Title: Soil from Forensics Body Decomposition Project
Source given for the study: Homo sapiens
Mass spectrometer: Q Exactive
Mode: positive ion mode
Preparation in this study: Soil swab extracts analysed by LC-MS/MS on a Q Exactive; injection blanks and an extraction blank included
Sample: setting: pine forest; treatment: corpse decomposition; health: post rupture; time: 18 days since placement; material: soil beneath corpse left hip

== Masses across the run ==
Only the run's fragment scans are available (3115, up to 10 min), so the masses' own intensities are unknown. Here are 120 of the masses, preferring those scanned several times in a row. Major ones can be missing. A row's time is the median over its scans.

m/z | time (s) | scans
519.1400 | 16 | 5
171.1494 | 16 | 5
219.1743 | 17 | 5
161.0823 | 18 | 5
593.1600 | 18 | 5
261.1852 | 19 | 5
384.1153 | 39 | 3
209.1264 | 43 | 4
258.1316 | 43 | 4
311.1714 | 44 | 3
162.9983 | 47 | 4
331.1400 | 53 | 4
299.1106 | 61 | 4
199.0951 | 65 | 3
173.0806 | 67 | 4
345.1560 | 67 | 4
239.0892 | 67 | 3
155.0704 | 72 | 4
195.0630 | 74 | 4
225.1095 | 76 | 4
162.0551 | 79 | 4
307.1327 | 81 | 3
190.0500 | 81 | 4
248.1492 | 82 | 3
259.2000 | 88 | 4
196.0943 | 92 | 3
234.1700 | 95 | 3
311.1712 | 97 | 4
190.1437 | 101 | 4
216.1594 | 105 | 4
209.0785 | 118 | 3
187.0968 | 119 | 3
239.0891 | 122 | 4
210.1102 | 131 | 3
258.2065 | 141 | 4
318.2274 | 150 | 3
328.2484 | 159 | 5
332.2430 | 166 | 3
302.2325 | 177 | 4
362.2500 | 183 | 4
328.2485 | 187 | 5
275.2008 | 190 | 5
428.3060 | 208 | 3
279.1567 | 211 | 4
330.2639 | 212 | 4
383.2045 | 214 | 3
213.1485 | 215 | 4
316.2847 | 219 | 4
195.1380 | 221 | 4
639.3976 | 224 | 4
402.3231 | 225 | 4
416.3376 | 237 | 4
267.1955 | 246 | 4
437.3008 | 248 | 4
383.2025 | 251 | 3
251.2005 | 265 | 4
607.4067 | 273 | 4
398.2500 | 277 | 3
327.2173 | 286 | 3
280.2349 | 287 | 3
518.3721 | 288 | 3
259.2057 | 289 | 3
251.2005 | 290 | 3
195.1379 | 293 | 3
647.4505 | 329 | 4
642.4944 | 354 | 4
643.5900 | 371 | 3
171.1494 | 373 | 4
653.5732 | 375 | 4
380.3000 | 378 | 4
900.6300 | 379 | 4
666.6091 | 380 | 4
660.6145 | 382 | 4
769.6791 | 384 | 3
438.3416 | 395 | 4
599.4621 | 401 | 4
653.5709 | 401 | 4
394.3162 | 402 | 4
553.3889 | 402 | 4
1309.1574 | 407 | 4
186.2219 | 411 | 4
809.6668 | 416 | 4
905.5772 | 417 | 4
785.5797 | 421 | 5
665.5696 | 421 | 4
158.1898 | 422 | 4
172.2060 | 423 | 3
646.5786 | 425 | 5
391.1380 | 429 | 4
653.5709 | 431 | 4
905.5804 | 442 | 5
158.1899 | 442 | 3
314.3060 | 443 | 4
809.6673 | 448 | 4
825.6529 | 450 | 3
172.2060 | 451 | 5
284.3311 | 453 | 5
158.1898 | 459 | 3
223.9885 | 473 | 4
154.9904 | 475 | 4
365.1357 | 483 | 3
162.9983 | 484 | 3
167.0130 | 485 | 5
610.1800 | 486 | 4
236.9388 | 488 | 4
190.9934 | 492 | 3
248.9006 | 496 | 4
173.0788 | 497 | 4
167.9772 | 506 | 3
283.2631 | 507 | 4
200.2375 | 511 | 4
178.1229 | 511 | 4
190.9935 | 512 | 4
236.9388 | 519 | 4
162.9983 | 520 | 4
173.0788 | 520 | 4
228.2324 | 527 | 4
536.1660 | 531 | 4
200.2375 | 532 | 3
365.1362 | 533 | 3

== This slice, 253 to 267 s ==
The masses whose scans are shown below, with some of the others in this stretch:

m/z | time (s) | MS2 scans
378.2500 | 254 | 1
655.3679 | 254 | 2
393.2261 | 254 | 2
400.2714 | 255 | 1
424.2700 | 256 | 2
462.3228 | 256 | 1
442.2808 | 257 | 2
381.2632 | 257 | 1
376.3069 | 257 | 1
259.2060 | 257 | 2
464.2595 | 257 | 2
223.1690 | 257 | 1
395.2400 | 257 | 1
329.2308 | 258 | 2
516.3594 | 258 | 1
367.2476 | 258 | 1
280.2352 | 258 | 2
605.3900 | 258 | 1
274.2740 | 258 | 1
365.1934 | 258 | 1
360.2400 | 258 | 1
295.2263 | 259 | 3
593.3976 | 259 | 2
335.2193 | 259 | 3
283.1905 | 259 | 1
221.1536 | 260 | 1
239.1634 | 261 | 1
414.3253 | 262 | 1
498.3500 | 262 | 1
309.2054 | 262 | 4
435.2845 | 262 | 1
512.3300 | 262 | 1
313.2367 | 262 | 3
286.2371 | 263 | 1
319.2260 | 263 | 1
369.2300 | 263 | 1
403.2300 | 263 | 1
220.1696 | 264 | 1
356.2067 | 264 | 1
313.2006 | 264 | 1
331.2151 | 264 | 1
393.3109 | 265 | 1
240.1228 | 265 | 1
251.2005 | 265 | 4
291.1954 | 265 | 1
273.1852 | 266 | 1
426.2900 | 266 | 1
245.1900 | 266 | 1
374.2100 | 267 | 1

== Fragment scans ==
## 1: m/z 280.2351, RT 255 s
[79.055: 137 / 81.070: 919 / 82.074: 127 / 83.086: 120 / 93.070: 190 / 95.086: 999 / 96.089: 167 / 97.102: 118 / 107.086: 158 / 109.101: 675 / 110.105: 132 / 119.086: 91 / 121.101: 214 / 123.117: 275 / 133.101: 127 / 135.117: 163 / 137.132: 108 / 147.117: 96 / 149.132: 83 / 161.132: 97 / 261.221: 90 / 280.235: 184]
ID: Composition C18H31O2+; not identified further. The selected precursor is its M+1 isotope peak.

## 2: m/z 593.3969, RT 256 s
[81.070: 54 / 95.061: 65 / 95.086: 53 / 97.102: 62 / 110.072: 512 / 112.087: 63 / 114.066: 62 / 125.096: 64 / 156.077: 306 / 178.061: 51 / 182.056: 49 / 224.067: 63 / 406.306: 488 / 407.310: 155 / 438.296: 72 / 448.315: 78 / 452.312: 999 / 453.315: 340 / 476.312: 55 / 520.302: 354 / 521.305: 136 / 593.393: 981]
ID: Fragments with one fitting formula: 156.077 C6H10N3O2+, 114.066 C4H8N3O+, 112.087 C5H10N3+, 110.072 C5H8N3+, 97.102 C7H13+, 95.086 C7H11+, 95.061 C5H7N2+, 81.070 C6H9+. Possible markers: 110.072 (histidine immonium).

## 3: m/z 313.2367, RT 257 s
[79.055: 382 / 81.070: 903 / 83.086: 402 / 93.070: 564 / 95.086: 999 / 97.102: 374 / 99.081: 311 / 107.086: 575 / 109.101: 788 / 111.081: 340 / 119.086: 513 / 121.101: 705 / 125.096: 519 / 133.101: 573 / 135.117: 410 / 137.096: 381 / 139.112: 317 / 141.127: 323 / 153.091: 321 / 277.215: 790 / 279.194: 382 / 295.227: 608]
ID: Composition C18H33O4+; not identified further.
Annotated peaks: m/z 295.227 C18H31O3+ (H2O lost); m/z 153.091 C9H13O2+ (C9H20O2 lost); m/z 141.127 C9H17O+ (C9H16O3 lost); m/z 139.112 C9H15O+ (C9H18O3 lost); m/z 137.096 C9H13O+ (C9H20O3 lost); m/z 119.086 C9H11+; m/z 111.081 C7H11O+; m/z 109.101 C8H13+; m/z 107.086 C8H11+; m/z 99.081 C6H11O+; m/z 97.102 C7H13+; m/z 95.086 C7H11+; m/z 93.070 C7H9+; m/z 83.086 C6H11+; m/z 81.070 C6H9+; m/z 79.055 C6H7+

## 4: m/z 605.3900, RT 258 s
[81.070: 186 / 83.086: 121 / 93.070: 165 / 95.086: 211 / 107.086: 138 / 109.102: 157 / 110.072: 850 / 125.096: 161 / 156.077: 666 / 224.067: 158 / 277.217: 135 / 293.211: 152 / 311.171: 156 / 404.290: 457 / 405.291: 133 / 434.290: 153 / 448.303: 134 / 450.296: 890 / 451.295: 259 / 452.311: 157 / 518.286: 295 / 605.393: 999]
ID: Tentative formulas, best first: C32H53N4O7+, score 0.10. Fragments with one fitting formula: 156.077 C6H10N3O2+, 110.072 C5H8N3+, 109.102 C8H13+, 107.086 C8H11+, 95.086 C7H11+, 93.070 C7H9+, 83.086 C6H11+, 81.070 C6H9+. Possible markers: 110.072 (histidine immonium).

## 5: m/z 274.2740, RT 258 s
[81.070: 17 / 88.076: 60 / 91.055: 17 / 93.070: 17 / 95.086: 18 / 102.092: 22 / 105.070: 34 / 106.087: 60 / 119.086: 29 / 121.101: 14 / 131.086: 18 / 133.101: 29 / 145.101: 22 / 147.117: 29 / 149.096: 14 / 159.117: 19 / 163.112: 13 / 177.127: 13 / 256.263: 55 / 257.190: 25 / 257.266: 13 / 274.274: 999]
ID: Composition C16H36NO2+; not identified further.

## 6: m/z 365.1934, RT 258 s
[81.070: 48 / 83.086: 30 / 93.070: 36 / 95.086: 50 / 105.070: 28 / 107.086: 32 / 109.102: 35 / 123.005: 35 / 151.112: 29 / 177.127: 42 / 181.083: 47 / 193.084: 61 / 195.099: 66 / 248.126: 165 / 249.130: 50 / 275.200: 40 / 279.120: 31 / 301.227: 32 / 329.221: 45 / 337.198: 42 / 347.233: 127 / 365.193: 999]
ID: C18H30NaO6+; most likely C18H30O6 as [M+Na]+. No structure assigned.
Annotated peaks: m/z 365.193 C18H30NaO6+ precursor; m/z 337.198 C17H30NaO5+ (CO lost); m/z 279.120 C13H20NaO5+ (C5H10O lost); m/z 195.099 C9H16NaO3+ (C9H14O3 lost); m/z 193.084 C9H14NaO3+ (C9H16O3 lost); m/z 181.083 C8H14NaO3+ (C10H16O3 lost); m/z 177.127 C12H17O+ (C6H13NaO5 lost); m/z 151.112 C10H15O+; m/z 123.005 C4H4NaO3+; m/z 109.102 C8H13+; m/z 107.086 C8H11+; m/z 105.070 C8H9+; m/z 95.086 C7H11+; m/z 93.070 C7H9+; m/z 83.086 C6H11+; m/z 81.070 C6H9+

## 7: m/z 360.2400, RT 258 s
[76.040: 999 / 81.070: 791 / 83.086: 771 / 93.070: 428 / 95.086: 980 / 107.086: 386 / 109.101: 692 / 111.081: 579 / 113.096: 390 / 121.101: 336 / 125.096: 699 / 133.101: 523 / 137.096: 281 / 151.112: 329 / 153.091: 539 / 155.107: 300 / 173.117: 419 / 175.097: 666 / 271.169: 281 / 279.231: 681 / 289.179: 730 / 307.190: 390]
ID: Best ion formula, uncertain: C18H34NO6+.
Annotated peaks: m/z 307.190 C18H27O4+ (2 H2O + NH3 lost); m/z 289.179 C18H25O3+; m/z 271.169 C18H23O2+; m/z 175.097 C8H15O4+ (C10H19NO2 lost); m/z 173.117 C9H17O3+ (C9H17NO3 lost); m/z 155.107 C9H15O2+; m/z 153.091 C9H13O2+; m/z 151.112 C10H15O+; m/z 137.096 C9H13O+; m/z 113.096 C7H13O+; m/z 111.081 C7H11O+; m/z 109.101 C8H13+; m/z 107.086 C8H11+; m/z 95.086 C7H11+; m/z 93.070 C7H9+; m/z 83.086 C6H11+; m/z 81.070 C6H9+; m/z 76.040 C2H6NO2+

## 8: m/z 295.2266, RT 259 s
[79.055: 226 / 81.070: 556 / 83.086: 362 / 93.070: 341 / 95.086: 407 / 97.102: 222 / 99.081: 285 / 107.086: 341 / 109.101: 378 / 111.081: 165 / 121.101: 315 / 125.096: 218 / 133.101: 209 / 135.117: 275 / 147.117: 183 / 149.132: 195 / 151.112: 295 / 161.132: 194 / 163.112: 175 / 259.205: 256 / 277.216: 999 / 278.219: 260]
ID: Composition C18H31O3+; not identified further.
Annotated peaks: m/z 277.216 C18H29O2+ (H2O lost); m/z 259.205 C18H27O+ (2 H2O lost); m/z 163.112 C11H15O+ (C7H16O2 lost); m/z 161.132 C12H17+ (C6H14O3 lost); m/z 151.112 C10H15O+ (C8H16O2 lost); m/z 149.132 C11H17+ (C7H14O3 lost); m/z 147.117 C11H15+ (C7H16O3 lost); m/z 111.081 C7H11O+ (C11H20O2 lost); m/z 109.101 C8H13+ (C10H18O3 lost); m/z 107.086 C8H11+ (C10H20O3 lost); m/z 99.081 C6H11O+ (C12H20O2 lost); m/z 97.102 C7H13+ (C11H18O3 lost); m/z 95.086 C7H11+; m/z 93.070 C7H9+; m/z 83.086 C6H11+; m/z 81.070 C6H9+; m/z 79.055 C6H7+

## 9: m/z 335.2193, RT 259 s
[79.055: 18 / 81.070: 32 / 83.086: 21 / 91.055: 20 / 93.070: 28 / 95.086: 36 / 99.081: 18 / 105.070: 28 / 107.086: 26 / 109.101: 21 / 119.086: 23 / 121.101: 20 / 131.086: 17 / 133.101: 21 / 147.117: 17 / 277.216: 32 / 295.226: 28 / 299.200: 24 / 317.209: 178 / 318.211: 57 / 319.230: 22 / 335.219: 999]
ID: Best ion formula, uncertain: C18H32NaO4+. This scan alone may not settle the call.
Annotated peaks: m/z 335.219 C18H32NaO4+ precursor; m/z 317.209 C18H30NaO3+ (H2O lost); m/z 295.226 C18H31O3+ (HNaO lost); m/z 277.216 C18H29O2+; m/z 147.117 C11H15+; m/z 131.086 C10H11+; m/z 119.086 C9H11+; m/z 109.101 C8H13+; m/z 107.086 C8H11+; m/z 105.070 C8H9+; m/z 99.081 C6H11O+; m/z 95.086 C7H11+; m/z 93.070 C7H9+; m/z 91.055 C7H7+; m/z 83.086 C6H11+; m/z 81.070 C6H9+; m/z 79.055 C6H7+

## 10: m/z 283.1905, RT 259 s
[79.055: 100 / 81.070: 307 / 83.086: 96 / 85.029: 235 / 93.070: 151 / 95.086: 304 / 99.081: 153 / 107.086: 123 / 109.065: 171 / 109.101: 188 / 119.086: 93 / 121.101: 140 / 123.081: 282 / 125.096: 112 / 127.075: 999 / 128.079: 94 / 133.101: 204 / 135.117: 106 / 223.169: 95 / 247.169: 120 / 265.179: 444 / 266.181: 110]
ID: C16H27O4+; most likely C16H26O4 as [M+H]+. No structure assigned.
Annotated peaks: m/z 247.169 C16H23O2+ (2 H2O lost); m/z 223.169 C14H23O2+ (C2H4O2 lost); m/z 127.075 C7H11O2+ (C9H16O2 lost); m/z 123.081 C8H11O+ (C8H16O3 lost); m/z 119.086 C9H11+ (C7H16O4 lost); m/z 109.101 C8H13+ (C8H14O4 lost); m/z 109.065 C7H9O+ (C9H18O3 lost); m/z 107.086 C8H11+ (C8H16O4 lost); m/z 99.081 C6H11O+ (C10H16O3 lost); m/z 95.086 C7H11+ (C9H16O4 lost); m/z 93.070 C7H9+ (C9H18O4 lost); m/z 85.029 C4H5O2+ (C12H22O2 lost); m/z 83.086 C6H11+; m/z 81.070 C6H9+; m/z 79.055 C6H7+

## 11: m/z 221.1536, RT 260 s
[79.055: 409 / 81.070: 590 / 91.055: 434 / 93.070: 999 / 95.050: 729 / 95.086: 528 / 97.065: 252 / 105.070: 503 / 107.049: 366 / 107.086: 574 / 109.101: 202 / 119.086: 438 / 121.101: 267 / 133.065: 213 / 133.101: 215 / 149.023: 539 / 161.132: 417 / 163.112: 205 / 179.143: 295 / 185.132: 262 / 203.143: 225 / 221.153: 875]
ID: Composition C14H21O2+; not identified further.
Annotated peaks: m/z 221.153 C14H21O2+ precursor; m/z 203.143 C14H19O+ (H2O lost); m/z 185.132 C14H17+ (2 H2O lost); m/z 179.143 C12H19O+ (C2H2O lost); m/z 163.112 C11H15O+ (C3H6O lost); m/z 161.132 C12H17+ (C2H4O2 lost); m/z 133.065 C9H9O+ (C5H12O lost); m/z 119.086 C9H11+ (C5H10O2 lost); m/z 109.101 C8H13+ (C6H8O2 lost); m/z 107.086 C8H11+ (C6H10O2 lost); m/z 107.049 C7H7O+ (C7H14O lost); m/z 105.070 C8H9+ (C6H12O2 lost); m/z 97.065 C6H9O+ (C8H12O lost); m/z 95.086 C7H11+ (C7H10O2 lost); m/z 95.050 C6H7O+ (C8H14O lost); m/z 93.070 C7H9+ (C7H12O2 lost); m/z 91.055 C7H7+ (C7H14O2 lost); m/z 81.070 C6H9+ (C8H12O2 lost); m/z 79.055 C6H7+ (C8H14O2 lost)

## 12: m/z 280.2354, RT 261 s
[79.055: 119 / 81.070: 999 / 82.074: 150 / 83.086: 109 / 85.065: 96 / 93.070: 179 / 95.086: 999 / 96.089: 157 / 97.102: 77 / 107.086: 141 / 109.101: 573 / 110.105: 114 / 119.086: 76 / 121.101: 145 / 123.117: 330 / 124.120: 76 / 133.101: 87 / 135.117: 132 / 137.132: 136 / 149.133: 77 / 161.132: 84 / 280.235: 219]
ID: Composition C18H31O2+; not identified further. The selected precursor is its M+1 isotope peak.

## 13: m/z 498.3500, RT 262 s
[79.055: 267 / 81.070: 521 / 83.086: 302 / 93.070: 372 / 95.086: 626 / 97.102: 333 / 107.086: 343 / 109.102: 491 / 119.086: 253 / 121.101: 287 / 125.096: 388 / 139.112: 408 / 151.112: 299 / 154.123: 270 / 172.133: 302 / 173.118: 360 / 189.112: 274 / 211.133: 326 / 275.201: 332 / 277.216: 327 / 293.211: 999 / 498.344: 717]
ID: Fragments with one fitting formula: 173.118 C9H17O3+, 151.112 C10H15O+, 139.112 C9H15O+, 119.086 C9H11+, 109.102 C8H13+, 107.086 C8H11+, 97.102 C7H13+, 95.086 C7H11+, 93.070 C7H9+, 83.086 C6H11+, 81.070 C6H9+, 79.055 C6H7+.

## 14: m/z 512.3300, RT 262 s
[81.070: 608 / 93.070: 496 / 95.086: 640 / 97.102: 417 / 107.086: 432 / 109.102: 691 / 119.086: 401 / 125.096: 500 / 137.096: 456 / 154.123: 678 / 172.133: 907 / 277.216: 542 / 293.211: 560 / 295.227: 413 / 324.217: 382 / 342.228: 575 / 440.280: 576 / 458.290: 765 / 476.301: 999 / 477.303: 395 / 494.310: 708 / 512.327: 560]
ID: Fragments with one fitting formula: 137.096 C9H13O+, 119.086 C9H11+, 109.102 C8H13+, 107.086 C8H11+, 97.102 C7H13+, 95.086 C7H11+, 93.070 C7H9+, 81.070 C6H9+.

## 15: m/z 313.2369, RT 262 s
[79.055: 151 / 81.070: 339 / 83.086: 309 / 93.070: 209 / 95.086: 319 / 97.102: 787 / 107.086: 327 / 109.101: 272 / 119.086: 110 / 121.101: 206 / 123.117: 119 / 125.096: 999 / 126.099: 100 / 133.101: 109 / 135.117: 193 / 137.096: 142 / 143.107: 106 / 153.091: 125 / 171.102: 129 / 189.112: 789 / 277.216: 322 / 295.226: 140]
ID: C18H33O4+; most likely C18H32O4 as [M+H]+. No structure assigned.
Annotated peaks: m/z 295.226 C18H31O3+ (H2O lost); m/z 277.216 C18H29O2+ (2 H2O lost); m/z 189.112 C9H17O4+ (C9H16 lost); m/z 171.102 C9H15O3+ (C9H18O lost); m/z 153.091 C9H13O2+ (C9H20O2 lost); m/z 143.107 C8H15O2+ (C10H18O2 lost); m/z 137.096 C9H13O+ (C9H20O3 lost); m/z 123.117 C9H15+ (C9H18O4 lost); m/z 119.086 C9H11+; m/z 109.101 C8H13+; m/z 107.086 C8H11+; m/z 97.102 C7H13+; m/z 95.086 C7H11+; m/z 93.070 C7H9+; m/z 83.086 C6H11+; m/z 81.070 C6H9+; m/z 79.055 C6H7+

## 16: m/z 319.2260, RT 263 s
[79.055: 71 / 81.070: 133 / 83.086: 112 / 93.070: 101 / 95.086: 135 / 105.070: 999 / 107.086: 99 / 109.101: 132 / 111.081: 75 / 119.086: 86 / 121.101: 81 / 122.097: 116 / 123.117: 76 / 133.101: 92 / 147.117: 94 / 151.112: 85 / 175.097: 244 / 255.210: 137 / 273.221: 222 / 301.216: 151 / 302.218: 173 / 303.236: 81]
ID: Composition C20H31O3+; not identified further.
Annotated peaks: m/z 301.216 C20H29O2+ (H2O lost); m/z 273.221 C19H29O+ (CH2O2 lost); m/z 255.210 C19H27+ (CH2O2 + H2O lost); m/z 151.112 C10H15O+ (C10H16O2 lost); m/z 147.117 C11H15+ (C9H16O3 lost); m/z 123.117 C9H15+ (C11H16O3 lost); m/z 119.086 C9H11+; m/z 111.081 C7H11O+; m/z 109.101 C8H13+; m/z 107.086 C8H11+; m/z 105.070 C8H9+; m/z 95.086 C7H11+; m/z 93.070 C7H9+; m/z 83.086 C6H11+; m/z 81.070 C6H9+; m/z 79.055 C6H7+

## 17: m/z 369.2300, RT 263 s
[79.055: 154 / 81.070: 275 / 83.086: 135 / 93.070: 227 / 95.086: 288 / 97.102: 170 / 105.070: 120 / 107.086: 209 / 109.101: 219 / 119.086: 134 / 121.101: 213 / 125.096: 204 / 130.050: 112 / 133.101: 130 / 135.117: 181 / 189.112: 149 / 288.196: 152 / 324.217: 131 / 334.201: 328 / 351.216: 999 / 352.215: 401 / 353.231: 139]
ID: Fragments with one fitting formula: 130.050 C5H8NO3+, 119.086 C9H11+, 109.101 C8H13+, 107.086 C8H11+, 105.070 C8H9+, 97.102 C7H13+, 95.086 C7H11+, 93.070 C7H9+, 83.086 C6H11+, 81.070 C6H9+, 79.055 C6H7+.

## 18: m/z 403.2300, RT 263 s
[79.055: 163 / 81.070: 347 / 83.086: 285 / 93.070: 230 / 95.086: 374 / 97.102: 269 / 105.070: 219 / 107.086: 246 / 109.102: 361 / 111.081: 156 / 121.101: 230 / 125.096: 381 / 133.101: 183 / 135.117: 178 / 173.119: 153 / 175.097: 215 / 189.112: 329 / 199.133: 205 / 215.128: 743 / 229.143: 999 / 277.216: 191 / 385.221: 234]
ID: Losses from the precursor: H2O to 385.221. Fragments with one fitting formula: 111.081 C7H11O+, 109.102 C8H13+, 107.086 C8H11+, 105.070 C8H9+, 97.102 C7H13+, 95.086 C7H11+, 93.070 C7H9+, 83.086 C6H11+, 81.070 C6H9+, 79.055 C6H7+.

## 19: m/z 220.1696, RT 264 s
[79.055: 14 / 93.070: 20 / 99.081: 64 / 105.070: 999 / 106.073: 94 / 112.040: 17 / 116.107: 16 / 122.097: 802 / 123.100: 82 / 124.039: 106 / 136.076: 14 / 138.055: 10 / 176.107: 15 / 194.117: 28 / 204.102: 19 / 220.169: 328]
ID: C14H22NO+; most likely C14H21NO as [M+H]+. No structure assigned. Class: Fatty Acyls.
Annotated peaks: m/z 220.169 C14H22NO+ precursor; m/z 122.097 C8H12N+ (C6H10O lost); m/z 105.070 C8H9+ (C6H13NO lost); m/z 99.081 C6H11O+ (C8H11N lost)
Ranked candidates for C14H21NO [M+H]+: 3-methyl-N-(2-phenylethyl)pentanamide, CCC(C)CC(=O)NCCc1ccccc1: 0.13; Phenylethylamide 219.2, CCCCCC(=O)NCCc1ccccc1: 0.09; not listed: 0.78

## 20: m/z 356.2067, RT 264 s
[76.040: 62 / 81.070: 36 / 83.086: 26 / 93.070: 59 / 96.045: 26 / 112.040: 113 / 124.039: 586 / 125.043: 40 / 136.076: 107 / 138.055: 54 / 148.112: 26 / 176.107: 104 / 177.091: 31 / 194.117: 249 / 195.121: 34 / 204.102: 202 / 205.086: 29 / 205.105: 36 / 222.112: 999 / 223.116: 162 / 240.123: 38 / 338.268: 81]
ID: C18H30NO6+; most likely C18H29NO6 as [M+H]+. No structure assigned.
Annotated peaks: m/z 222.112 C12H16NO3+ (C6H14O3 lost); m/z 194.117 C11H16NO2+ (C7H14O4 lost); m/z 176.107 C11H14NO+ (C7H16O5 lost); m/z 138.055 C7H8NO2+; m/z 136.076 C8H10NO+; m/z 124.039 C6H6NO2+; m/z 112.040 C5H6NO2+; m/z 93.070 C7H9+; m/z 76.040 C2H6NO2+

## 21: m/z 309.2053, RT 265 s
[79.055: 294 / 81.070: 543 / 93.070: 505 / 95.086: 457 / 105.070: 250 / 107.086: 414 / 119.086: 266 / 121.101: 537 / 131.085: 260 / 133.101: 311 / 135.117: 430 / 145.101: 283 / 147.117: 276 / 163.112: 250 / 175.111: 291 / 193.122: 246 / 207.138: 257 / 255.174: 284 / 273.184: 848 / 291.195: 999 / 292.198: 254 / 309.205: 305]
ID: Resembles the [M+H-2H2O]+ spectrum of FA 18:2;O3 (m/z 293.2111); the precursor differs by +O. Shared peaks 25, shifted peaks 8. That gives C18H29O4+. The scaffold is a hypothesis.
Annotated peaks: m/z 309.205 C18H29O4+ precursor; m/z 291.195 C18H27O3+ (H2O lost); m/z 273.184 C18H25O2+ (2 H2O lost); m/z 255.174 C18H23O+ (3 H2O lost); m/z 175.111 C12H15O+ (C6H14O3 lost); m/z 163.112 C11H15O+ (C7H14O3 lost); m/z 147.117 C11H15+ (C7H14O4 lost); m/z 145.101 C11H13+ (C7H16O4 lost); m/z 131.085 C10H11+ (C8H18O4 lost); m/z 119.086 C9H11+ (C9H18O4 lost); m/z 107.086 C8H11+; m/z 105.070 C8H9+; m/z 95.086 C7H11+; m/z 93.070 C7H9+; m/z 81.070 C6H9+; m/z 79.055 C6H7+

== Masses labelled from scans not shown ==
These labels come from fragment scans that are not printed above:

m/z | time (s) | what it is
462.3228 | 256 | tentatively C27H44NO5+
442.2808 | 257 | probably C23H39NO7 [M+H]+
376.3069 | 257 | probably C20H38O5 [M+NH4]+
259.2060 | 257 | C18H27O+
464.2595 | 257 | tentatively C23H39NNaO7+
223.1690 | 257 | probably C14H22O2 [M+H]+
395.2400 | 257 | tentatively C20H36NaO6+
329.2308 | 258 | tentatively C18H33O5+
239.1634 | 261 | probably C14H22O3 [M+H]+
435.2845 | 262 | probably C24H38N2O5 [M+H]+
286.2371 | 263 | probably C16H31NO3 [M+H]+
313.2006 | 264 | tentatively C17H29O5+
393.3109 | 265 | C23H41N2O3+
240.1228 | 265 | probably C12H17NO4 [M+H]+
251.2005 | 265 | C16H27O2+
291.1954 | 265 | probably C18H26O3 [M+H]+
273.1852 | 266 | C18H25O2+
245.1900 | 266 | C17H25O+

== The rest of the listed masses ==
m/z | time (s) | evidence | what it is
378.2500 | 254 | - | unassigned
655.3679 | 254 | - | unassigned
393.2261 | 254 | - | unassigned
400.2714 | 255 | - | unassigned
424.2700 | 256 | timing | probably [M+H-H2O]+ of the molecule that gives 442.2808 (C23H39NO7)
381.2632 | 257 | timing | probably [M+Na]+ of the molecule that gives 376.3069 (C20H38O5)
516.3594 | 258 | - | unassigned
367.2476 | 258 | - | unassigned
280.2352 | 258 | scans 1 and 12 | perhaps an isotope peak of C18H31O2+
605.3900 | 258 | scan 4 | unassigned
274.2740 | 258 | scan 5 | probably C16H36NO2+
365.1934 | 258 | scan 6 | probably C18H30O6 [M+Na]+
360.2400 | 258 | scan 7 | tentatively C18H34NO6+
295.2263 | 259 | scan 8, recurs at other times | C18H31O3+ (perhaps background, or a peak's tail)
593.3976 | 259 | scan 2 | unassigned
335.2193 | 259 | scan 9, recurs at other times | tentatively C18H32NaO4+ (perhaps background, or a peak's tail)
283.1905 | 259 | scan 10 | probably C16H26O4 [M+H]+
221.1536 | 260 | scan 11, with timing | probably [M+H-H2O]+ of the molecule that gives 239.1634 (C14H22O3)
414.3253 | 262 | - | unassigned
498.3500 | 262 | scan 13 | unassigned
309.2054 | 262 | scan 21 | C18H29O4+
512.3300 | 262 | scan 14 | unassigned
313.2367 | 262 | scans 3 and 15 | probably C18H32O4 [M+H]+
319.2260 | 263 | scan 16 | C20H31O3+
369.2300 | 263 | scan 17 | unassigned
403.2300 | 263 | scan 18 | unassigned
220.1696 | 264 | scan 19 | probably C14H21NO [M+H]+
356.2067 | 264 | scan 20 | probably C18H29NO6 [M+H]+
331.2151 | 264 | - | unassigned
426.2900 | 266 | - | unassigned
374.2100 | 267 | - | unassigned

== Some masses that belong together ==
- At 257 s, 2 masses probably come from one molecule, C23H39NO7: 442.2808 [M+H]+ and 424.2700 [M+H-H2O]+.
- At 257 s, 2 masses probably come from one molecule, C20H38O5: 376.3069 [M+NH4]+ and 381.2632 [M+Na]+.
- At 261 s, 2 masses probably come from one molecule, C14H22O3: 239.1634 [M+H]+ and 221.1536 [M+H-H2O]+.